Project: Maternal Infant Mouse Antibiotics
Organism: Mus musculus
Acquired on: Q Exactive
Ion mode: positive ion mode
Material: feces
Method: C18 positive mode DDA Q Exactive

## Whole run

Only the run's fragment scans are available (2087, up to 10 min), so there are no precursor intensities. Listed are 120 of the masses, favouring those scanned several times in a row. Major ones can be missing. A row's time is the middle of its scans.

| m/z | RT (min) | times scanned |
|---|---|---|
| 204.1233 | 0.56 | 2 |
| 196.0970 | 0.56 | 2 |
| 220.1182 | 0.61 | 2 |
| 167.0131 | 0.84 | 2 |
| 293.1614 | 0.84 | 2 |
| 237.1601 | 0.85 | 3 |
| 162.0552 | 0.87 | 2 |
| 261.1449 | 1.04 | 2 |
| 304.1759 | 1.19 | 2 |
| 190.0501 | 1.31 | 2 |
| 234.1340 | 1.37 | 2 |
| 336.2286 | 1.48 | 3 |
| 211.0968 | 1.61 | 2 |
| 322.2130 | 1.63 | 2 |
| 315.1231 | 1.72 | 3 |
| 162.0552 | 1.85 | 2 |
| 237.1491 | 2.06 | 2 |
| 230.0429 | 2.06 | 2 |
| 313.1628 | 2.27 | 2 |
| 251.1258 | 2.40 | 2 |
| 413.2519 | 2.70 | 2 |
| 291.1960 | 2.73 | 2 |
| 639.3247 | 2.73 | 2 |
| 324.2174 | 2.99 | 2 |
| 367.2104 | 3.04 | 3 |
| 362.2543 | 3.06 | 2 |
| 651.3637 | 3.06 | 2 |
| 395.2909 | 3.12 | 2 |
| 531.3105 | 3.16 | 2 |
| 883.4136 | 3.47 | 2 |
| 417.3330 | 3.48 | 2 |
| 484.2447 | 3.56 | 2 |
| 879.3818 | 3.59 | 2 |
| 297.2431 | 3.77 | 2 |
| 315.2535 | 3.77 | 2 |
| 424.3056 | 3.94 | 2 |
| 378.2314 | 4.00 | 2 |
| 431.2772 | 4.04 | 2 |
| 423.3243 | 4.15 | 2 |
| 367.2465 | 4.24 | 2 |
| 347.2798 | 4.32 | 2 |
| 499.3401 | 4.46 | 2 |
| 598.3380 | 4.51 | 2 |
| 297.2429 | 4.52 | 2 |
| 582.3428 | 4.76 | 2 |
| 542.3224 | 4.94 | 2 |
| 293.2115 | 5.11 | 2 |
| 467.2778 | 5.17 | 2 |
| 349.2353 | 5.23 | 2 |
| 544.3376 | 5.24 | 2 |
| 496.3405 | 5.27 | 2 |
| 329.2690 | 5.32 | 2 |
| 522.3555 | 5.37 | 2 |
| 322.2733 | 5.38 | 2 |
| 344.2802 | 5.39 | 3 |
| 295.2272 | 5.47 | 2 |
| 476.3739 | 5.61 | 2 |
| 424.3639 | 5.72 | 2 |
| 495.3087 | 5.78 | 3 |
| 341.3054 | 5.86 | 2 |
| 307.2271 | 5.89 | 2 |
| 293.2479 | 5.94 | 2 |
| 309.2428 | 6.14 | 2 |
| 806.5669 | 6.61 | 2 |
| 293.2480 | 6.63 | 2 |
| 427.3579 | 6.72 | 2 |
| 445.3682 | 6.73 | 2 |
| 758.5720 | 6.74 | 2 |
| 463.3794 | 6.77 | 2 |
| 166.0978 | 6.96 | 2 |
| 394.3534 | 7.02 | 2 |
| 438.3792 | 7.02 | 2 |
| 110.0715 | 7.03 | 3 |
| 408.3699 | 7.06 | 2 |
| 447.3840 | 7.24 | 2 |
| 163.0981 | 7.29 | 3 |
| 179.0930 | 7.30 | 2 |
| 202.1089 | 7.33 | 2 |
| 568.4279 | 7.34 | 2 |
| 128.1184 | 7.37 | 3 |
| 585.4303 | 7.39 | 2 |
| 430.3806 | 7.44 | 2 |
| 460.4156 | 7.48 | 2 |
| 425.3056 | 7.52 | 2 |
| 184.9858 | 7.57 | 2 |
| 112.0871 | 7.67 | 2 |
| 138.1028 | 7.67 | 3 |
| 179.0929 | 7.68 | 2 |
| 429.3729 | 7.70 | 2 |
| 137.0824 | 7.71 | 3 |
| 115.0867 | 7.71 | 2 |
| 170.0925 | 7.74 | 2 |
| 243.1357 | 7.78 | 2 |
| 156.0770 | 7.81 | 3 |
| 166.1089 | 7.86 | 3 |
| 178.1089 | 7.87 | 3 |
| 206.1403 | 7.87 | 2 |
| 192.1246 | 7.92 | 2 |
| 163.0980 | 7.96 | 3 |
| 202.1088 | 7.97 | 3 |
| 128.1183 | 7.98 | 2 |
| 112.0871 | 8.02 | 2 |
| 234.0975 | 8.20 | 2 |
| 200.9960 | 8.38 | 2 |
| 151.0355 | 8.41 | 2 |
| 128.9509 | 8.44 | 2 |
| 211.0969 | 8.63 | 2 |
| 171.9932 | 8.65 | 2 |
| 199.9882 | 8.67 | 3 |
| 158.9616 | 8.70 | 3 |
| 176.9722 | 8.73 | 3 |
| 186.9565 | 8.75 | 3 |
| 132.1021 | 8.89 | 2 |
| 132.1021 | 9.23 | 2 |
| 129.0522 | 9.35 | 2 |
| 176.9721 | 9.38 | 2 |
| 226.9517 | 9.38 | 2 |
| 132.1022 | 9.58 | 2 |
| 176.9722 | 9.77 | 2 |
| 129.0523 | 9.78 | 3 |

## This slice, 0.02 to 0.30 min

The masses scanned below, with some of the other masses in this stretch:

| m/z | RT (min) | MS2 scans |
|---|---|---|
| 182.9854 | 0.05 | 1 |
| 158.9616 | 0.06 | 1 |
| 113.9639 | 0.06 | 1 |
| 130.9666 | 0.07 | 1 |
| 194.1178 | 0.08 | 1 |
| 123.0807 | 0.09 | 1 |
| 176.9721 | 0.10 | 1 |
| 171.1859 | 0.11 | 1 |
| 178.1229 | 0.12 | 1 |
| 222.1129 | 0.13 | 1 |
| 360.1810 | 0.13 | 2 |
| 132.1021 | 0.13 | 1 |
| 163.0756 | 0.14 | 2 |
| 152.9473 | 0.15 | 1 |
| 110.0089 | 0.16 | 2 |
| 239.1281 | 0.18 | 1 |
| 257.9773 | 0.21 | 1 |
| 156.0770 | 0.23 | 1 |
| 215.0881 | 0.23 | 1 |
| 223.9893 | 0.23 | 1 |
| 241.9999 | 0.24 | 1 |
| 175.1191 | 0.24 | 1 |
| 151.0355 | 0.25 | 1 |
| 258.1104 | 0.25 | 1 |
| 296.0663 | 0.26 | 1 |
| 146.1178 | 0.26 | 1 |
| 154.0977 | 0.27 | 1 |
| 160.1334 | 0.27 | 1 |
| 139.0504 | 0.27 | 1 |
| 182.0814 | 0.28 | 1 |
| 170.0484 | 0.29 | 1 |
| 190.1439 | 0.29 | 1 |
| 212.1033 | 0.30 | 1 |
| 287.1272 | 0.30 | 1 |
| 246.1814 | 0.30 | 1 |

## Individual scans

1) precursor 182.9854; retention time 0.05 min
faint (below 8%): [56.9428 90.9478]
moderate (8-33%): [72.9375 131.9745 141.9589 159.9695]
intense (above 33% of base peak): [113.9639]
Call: Reads as inorganic or metal-containing ion.

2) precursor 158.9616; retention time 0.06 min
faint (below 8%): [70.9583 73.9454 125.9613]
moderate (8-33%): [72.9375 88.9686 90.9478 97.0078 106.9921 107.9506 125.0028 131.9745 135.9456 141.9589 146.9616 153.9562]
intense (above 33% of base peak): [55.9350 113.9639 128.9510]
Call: Reads as salt cluster ion.

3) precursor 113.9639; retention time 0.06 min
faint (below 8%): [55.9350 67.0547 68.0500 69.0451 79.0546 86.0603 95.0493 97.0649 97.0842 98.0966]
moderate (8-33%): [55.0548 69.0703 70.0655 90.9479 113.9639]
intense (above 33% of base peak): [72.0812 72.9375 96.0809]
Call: Probably not a sample metabolite as such: iron adduct ion, FeC2H4NO+. This scan alone may not settle the call.

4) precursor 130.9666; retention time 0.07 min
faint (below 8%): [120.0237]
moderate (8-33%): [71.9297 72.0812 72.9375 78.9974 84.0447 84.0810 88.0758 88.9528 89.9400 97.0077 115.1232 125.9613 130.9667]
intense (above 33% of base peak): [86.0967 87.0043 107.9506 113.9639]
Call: Probably not a sample metabolite as such: iron adduct ion, FeC2H5NO2+.

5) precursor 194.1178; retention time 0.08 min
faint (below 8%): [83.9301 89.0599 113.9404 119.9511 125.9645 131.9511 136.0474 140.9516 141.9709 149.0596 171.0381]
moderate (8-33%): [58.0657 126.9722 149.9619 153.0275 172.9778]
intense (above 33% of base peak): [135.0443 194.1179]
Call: Ion C11H16NO2+, likely [M+H]+ of C11H15NO2; structure open.
Annotated peaks:
- 194.1179: precursor
- 149.0596: C9H9O2+ loss of C2H7N
- 135.0443: C8H7O2+ loss of C3H9N
- 58.0657: C3H8N+

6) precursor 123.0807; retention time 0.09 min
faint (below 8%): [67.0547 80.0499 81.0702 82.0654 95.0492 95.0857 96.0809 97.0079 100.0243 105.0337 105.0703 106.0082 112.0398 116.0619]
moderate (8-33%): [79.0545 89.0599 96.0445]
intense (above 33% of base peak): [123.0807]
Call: Ion C8H11O+, likely [M+H]+ of C8H10O; structure open.

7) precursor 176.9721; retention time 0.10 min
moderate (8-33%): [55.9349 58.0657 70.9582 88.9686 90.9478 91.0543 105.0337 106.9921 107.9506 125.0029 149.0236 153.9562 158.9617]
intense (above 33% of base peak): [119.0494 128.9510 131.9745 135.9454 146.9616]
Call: Reads as inorganic or metal-containing ion.

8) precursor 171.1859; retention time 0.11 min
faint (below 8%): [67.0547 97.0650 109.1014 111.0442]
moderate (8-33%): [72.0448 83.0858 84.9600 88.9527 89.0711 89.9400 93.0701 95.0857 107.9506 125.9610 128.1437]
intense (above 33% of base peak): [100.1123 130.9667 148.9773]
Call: Ion C10H23N2+, likely [M+H]+ of C10H22N2; structure open. Much of the strong signal is not assigned to this ion.

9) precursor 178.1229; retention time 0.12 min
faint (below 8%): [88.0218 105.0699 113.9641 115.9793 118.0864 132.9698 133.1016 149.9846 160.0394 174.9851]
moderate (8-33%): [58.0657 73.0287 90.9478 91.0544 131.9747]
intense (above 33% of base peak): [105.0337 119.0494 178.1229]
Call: The ion is C11H16NO+. May be an in-source fragment.
Annotated peaks:
- 178.1229: precursor
- 133.1016: C10H13+ loss of CH3NO
- 119.0494: C8H7O+ loss of C3H9N
- 105.0699: C8H9+ loss of C3H7NO
- 105.0337: C7H5O+ loss of C4H11N
- 91.0544: C7H7+ loss of C4H9NO
- 58.0657: C3H8N+

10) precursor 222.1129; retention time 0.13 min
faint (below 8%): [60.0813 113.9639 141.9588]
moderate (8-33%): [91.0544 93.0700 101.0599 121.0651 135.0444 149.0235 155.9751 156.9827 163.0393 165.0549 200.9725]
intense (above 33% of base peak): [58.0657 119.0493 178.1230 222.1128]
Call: The ion is C12H16NO3+.
Annotated peaks:
- 222.1128: precursor
- 178.1230: C11H16NO+ loss of CO2
- 165.0549: C9H9O3+ loss of C3H7N
- 163.0393: C9H7O3+ loss of C3H9N
- 149.0235: C8H5O3+ loss of C4H11N
- 135.0444: C8H7O2+ loss of C4H9NO
- 121.0651: C8H9O+
- 119.0493: C8H7O+
- 101.0599: C5H9O2+
- 93.0700: C7H9+
- 91.0544: C7H7+
- 60.0813: C3H10N+
- 58.0657: C3H8N+

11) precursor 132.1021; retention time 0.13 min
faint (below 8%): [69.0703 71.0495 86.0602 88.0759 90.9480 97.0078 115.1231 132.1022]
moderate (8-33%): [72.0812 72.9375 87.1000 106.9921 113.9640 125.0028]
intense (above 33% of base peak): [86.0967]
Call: Ion C6H14NO2+, likely [M+H]+ of C6H13NO2; structure open.
Annotated peaks:
- 132.1022: precursor
- 88.0759: C4H10NO+ loss of C2H4O
- 86.0967: C5H12N+ loss of CH2O2
- 86.0602: C4H8NO+ loss of C2H6O
- 72.0812: C4H10N+ loss of C2H4O2
- 69.0703: C5H9+ loss of CH5NO2
Possible structures for C6H13NO2 [M+H]+ (probability):
- 0.14 Leucine, CC(C)CC(N)C(=O)O
- 0.12 Isoleucine, CCC(C)C(N)C(=O)O
- 0.05 Norleucine, CCCCC(N)C(=O)O
- 0.69 not listed

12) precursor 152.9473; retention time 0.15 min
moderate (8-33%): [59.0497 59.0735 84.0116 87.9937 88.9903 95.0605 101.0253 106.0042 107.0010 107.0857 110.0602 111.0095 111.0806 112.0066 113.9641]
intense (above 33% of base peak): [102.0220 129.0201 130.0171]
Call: No annotation.

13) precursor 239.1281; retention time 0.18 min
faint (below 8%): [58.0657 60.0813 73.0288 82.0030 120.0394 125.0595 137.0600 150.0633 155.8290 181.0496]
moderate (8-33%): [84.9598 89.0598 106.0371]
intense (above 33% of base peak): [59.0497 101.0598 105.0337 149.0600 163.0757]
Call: Ion C13H19O4+, likely [M+H]+ of C13H18O4; structure open.
Annotated peaks:
- 181.0496: C9H9O4+ loss of C4H10
- 163.0757: C10H11O2+ loss of C3H8O2
- 149.0600: C9H9O2+ loss of C4H10O2
- 137.0600: C8H9O2+
- 125.0595: C7H9O2+
- 105.0337: C7H5O+
- 101.0598: C5H9O2+
- 89.0598: C4H9O2+
- 73.0288: C3H5O2+
- 59.0497: C3H7O+

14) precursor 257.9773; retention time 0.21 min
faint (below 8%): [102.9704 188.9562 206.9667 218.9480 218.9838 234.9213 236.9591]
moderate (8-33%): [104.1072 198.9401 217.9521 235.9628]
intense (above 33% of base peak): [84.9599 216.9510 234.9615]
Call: Reads as inorganic or metal-containing ion.

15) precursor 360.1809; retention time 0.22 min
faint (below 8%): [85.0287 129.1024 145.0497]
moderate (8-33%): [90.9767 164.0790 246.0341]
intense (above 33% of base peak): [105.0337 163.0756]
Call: [M+NH4]+ of C20H22O5; best candidate, uncertain: Di(propylene glycol) dibenzoate, CC(COCC(C)OC(=O)c1ccccc1)OC(=O)c1ccccc1. Likely class: Benzene and substituted derivatives.
Annotated peaks:
- 163.0756: C10H11O2+
- 105.0337: C7H5O+
- 85.0287: C4H5O2+
Possible structures for C20H22O5 [M+NH4]+ (probability):
- 0.60 Di(propylene glycol) dibenzoate, CC(COCC(C)OC(=O)c1ccccc1)OC(=O)c1ccccc1
- 0.14 2-(2-benzoyloxypropoxy)propyl benzoate, CC(COC(=O)c1ccccc1)OCC(C)OC(=O)c1ccccc1
- 0.06 2-(1-benzoyloxypropan-2-yloxy)propyl benzoate, CC(COC(=O)c1ccccc1)OC(C)COC(=O)c1ccccc1
- 0.04 3-(3-benzoyloxypropoxy)propyl benzoate, O=C(OCCCOCCCOC(=O)c1ccccc1)c1ccccc1
- 0.16 not listed

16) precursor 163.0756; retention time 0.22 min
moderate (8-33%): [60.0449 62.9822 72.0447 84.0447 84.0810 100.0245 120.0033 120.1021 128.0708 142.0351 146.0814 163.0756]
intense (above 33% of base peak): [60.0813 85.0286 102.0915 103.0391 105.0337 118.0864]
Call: The ion is C10H11O2+. This scan alone may not settle the call.

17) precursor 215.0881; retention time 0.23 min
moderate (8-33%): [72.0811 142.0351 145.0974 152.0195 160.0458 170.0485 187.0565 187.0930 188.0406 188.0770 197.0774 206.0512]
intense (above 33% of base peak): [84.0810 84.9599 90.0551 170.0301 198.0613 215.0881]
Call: Losses from the precursor: NH3 to 198.0613, H2O to 197.0774, CO to 187.0930, C2H7N to 170.0301. Low-mass fragments fit 145.0974 C6H13N2O2+.

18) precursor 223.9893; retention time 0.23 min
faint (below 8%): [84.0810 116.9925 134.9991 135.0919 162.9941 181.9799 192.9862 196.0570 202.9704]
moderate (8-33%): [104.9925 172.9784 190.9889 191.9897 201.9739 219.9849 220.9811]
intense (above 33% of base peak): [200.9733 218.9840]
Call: Reads as metal adduct ion.

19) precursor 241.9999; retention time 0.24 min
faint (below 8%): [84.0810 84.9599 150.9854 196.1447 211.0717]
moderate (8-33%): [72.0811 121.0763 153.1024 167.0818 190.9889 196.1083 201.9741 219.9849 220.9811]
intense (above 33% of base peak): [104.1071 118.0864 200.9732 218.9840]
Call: Reads as inorganic or metal-containing ion. This scan alone may not settle the call.

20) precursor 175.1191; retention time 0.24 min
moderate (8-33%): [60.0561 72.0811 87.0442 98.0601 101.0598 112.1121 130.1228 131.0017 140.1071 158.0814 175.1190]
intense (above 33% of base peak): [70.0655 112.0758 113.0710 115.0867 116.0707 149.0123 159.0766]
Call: [M+H]+ of C6H14N4O2; best candidate, uncertain: Arginine, NC(N)=NCCCC(N)C(=O)O. This scan alone may not settle the call.
Annotated peaks:
- 175.1190: precursor
- 116.0707: C5H10NO2+ loss of CH5N3
- 115.0867: C5H11N2O+ loss of CH4N2O
- 113.0710: C5H9N2O+ loss of CH6N2O
- 98.0601: C5H8NO+ loss of CH7N3O
- 87.0442: C4H7O2+ loss of C2H8N4
- 72.0811: C4H10N+
- 70.0655: C4H8N+
Possible structures for C6H14N4O2 [M+H]+ (probability):
- 0.55 Arginine, NC(N)=NCCCC(N)C(=O)O
- 0.03 5-amino-2-(diaminomethylideneamino)pentanoic acid, NCCCC(N=C(N)N)C(=O)O
- 0.42 not listed

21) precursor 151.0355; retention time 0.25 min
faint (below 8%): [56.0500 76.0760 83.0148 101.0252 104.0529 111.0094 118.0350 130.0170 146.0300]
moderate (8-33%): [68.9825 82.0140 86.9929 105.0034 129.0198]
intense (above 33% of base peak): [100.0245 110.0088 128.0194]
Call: Probably not a sample metabolite as such: magnesium adduct ion, MgC5H7N2O2+.

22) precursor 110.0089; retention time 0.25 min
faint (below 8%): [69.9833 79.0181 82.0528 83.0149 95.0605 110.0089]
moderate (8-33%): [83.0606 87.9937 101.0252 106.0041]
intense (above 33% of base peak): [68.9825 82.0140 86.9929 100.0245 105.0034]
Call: Probably not a sample metabolite as such: magnesium adduct ion, MgC3H4NO2+.

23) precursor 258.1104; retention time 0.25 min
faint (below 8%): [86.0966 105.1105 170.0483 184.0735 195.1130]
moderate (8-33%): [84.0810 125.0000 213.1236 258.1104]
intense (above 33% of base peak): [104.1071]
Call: Level 3: C8H21NO6P | [M]+ | Glycero-3-phosphocholine or isomer | C[N+](C)(C)CCOP(=O)(O)OCC(O)CO. Compound class: Lipids and lipid-like molecules / Glycerophospholipids.
Annotated peaks:
- 258.1104: precursor
- 184.0735: C5H15NO4P+ loss of C3H6O2
- 125.0000: C2H6O4P+
- 104.1071: C5H14NO+
- 86.0966: C5H12N+

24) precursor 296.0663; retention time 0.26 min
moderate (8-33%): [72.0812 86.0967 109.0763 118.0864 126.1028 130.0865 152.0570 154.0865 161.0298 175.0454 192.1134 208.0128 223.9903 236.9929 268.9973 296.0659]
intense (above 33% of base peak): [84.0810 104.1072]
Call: Likely Glycero-3-phosphocholine, C[N+](C)(C)CCOP(=O)([O-])OCC(O)CO (C8H20NO6P, [M+K]+). Likely class: Glycerophospholipids. This scan alone may not settle the call.
Annotated peaks:
- 296.0659: precursor
- 236.9929: C5H11KO6P+ loss of C3H9N
- 154.0865: C8H12NO2+
- 130.0865: C6H12NO2+
- 118.0864: C5H12NO2+
- 104.1072: C5H14NO+ choline
- 86.0967: C5H12N+
- 84.0810: C5H10N+
- 72.0812: C4H10N+
Possible structures for C8H20NO6P [M+K]+ (probability):
- 0.81 Glycero-3-phosphocholine, C[N+](C)(C)CCOP(=O)([O-])OCC(O)CO
- 0.19 not listed

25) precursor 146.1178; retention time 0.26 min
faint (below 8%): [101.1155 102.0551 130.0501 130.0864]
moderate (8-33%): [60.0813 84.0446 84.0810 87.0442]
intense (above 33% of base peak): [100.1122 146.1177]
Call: The ion is C7H16NO2+. Likely class: Carboxylic acids and derivatives.
Annotated peaks:
- 146.1177: precursor
- 130.0864: C6H12NO2+ loss of CH4
- 102.0551: C4H8NO2+ loss of C3H8
- 100.1122: C6H14N+ loss of CH2O2
- 87.0442: C4H7O2+ loss of C3H9N
- 84.0810: C5H10N+ loss of C2H6O2
- 84.0446: C4H6NO+
- 60.0813: C3H10N+ loss of C4H6O2

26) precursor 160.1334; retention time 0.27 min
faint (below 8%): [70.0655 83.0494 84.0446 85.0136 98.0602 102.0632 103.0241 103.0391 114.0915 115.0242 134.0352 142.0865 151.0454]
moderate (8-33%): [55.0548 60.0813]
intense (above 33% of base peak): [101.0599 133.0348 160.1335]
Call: The ion is C8H18NO2+.
Annotated peaks:
- 160.1335: precursor
- 114.0915: C6H12NO+ loss of C2H6O
- 101.0599: C5H9O2+ loss of C3H9N
- 98.0602: C5H8NO+
- 83.0494: C5H7O+
- 60.0813: C3H10N+
- 55.0548: C4H7+

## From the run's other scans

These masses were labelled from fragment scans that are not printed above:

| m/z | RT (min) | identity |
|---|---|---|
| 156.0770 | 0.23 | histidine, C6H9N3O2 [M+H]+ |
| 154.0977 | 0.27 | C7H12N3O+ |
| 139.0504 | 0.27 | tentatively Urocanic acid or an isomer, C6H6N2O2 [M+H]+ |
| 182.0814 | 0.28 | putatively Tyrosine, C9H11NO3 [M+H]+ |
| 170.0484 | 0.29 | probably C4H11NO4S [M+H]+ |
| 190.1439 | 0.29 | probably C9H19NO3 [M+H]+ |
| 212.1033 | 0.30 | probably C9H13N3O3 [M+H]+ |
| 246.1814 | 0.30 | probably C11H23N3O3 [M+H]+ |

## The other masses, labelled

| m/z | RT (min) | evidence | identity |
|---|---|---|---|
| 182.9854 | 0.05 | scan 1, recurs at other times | probably an inorganic or metal-containing ion (perhaps background, or a peak's tail) |
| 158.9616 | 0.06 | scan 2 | probably a salt cluster ion |
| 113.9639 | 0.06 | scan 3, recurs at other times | probably an iron adduct ion (perhaps background, or a peak's tail) |
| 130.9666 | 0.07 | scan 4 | probably an iron adduct ion |
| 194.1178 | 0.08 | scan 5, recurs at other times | probably C11H15NO2 [M+H]+ (perhaps background, or a peak's tail) |
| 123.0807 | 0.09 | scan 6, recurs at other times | probably C8H10O [M+H]+ (perhaps background, or a peak's tail) |
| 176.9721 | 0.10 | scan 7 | probably an inorganic or metal-containing ion |
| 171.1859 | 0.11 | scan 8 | probably C10H22N2 [M+H]+ (the spectrum may be mixed) |
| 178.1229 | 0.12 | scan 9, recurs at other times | probably C11H16NO+ (perhaps background, or a peak's tail) |
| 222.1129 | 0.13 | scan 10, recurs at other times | C12H16NO3+ (perhaps background, or a peak's tail) |
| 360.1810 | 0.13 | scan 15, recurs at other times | tentatively Di(propylene glycol) dibenzoate, C20H22O5 [M+NH4]+, usually a lab contaminant (perhaps background, or a peak's tail) |
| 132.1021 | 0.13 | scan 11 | probably C6H13NO2 [M+H]+ |
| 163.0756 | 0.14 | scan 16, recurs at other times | probably C10H11O2+ (perhaps background, or a peak's tail) |
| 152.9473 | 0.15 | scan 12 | unknown |
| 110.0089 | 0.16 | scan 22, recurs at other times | probably a magnesium adduct ion (perhaps background, or a peak's tail) |
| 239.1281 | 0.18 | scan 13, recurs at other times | probably C13H18O4 [M+H]+ (perhaps background, or a peak's tail) |
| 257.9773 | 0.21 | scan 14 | probably an inorganic or metal-containing ion |
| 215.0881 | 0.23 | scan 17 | unknown |
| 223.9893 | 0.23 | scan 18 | probably a metal adduct ion |
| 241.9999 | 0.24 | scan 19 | probably an inorganic or metal-containing ion |
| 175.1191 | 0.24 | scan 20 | tentatively Arginine, C6H14N4O2 [M+H]+ |
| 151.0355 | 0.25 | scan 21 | probably a magnesium adduct ion |
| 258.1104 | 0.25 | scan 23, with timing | tentatively Glycero-3-phosphocholine or an isomer, C8H21NO6P [M]+, though it may just be [M+H]+ of the molecule that gives 296.0663 (likely Glycero-3-phosphocholine) |
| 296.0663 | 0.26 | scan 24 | likely Glycero-3-phosphocholine, C8H20NO6P [M+K]+ |
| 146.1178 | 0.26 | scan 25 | C7H16NO2+ |
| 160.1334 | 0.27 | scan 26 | C8H18NO2+ |
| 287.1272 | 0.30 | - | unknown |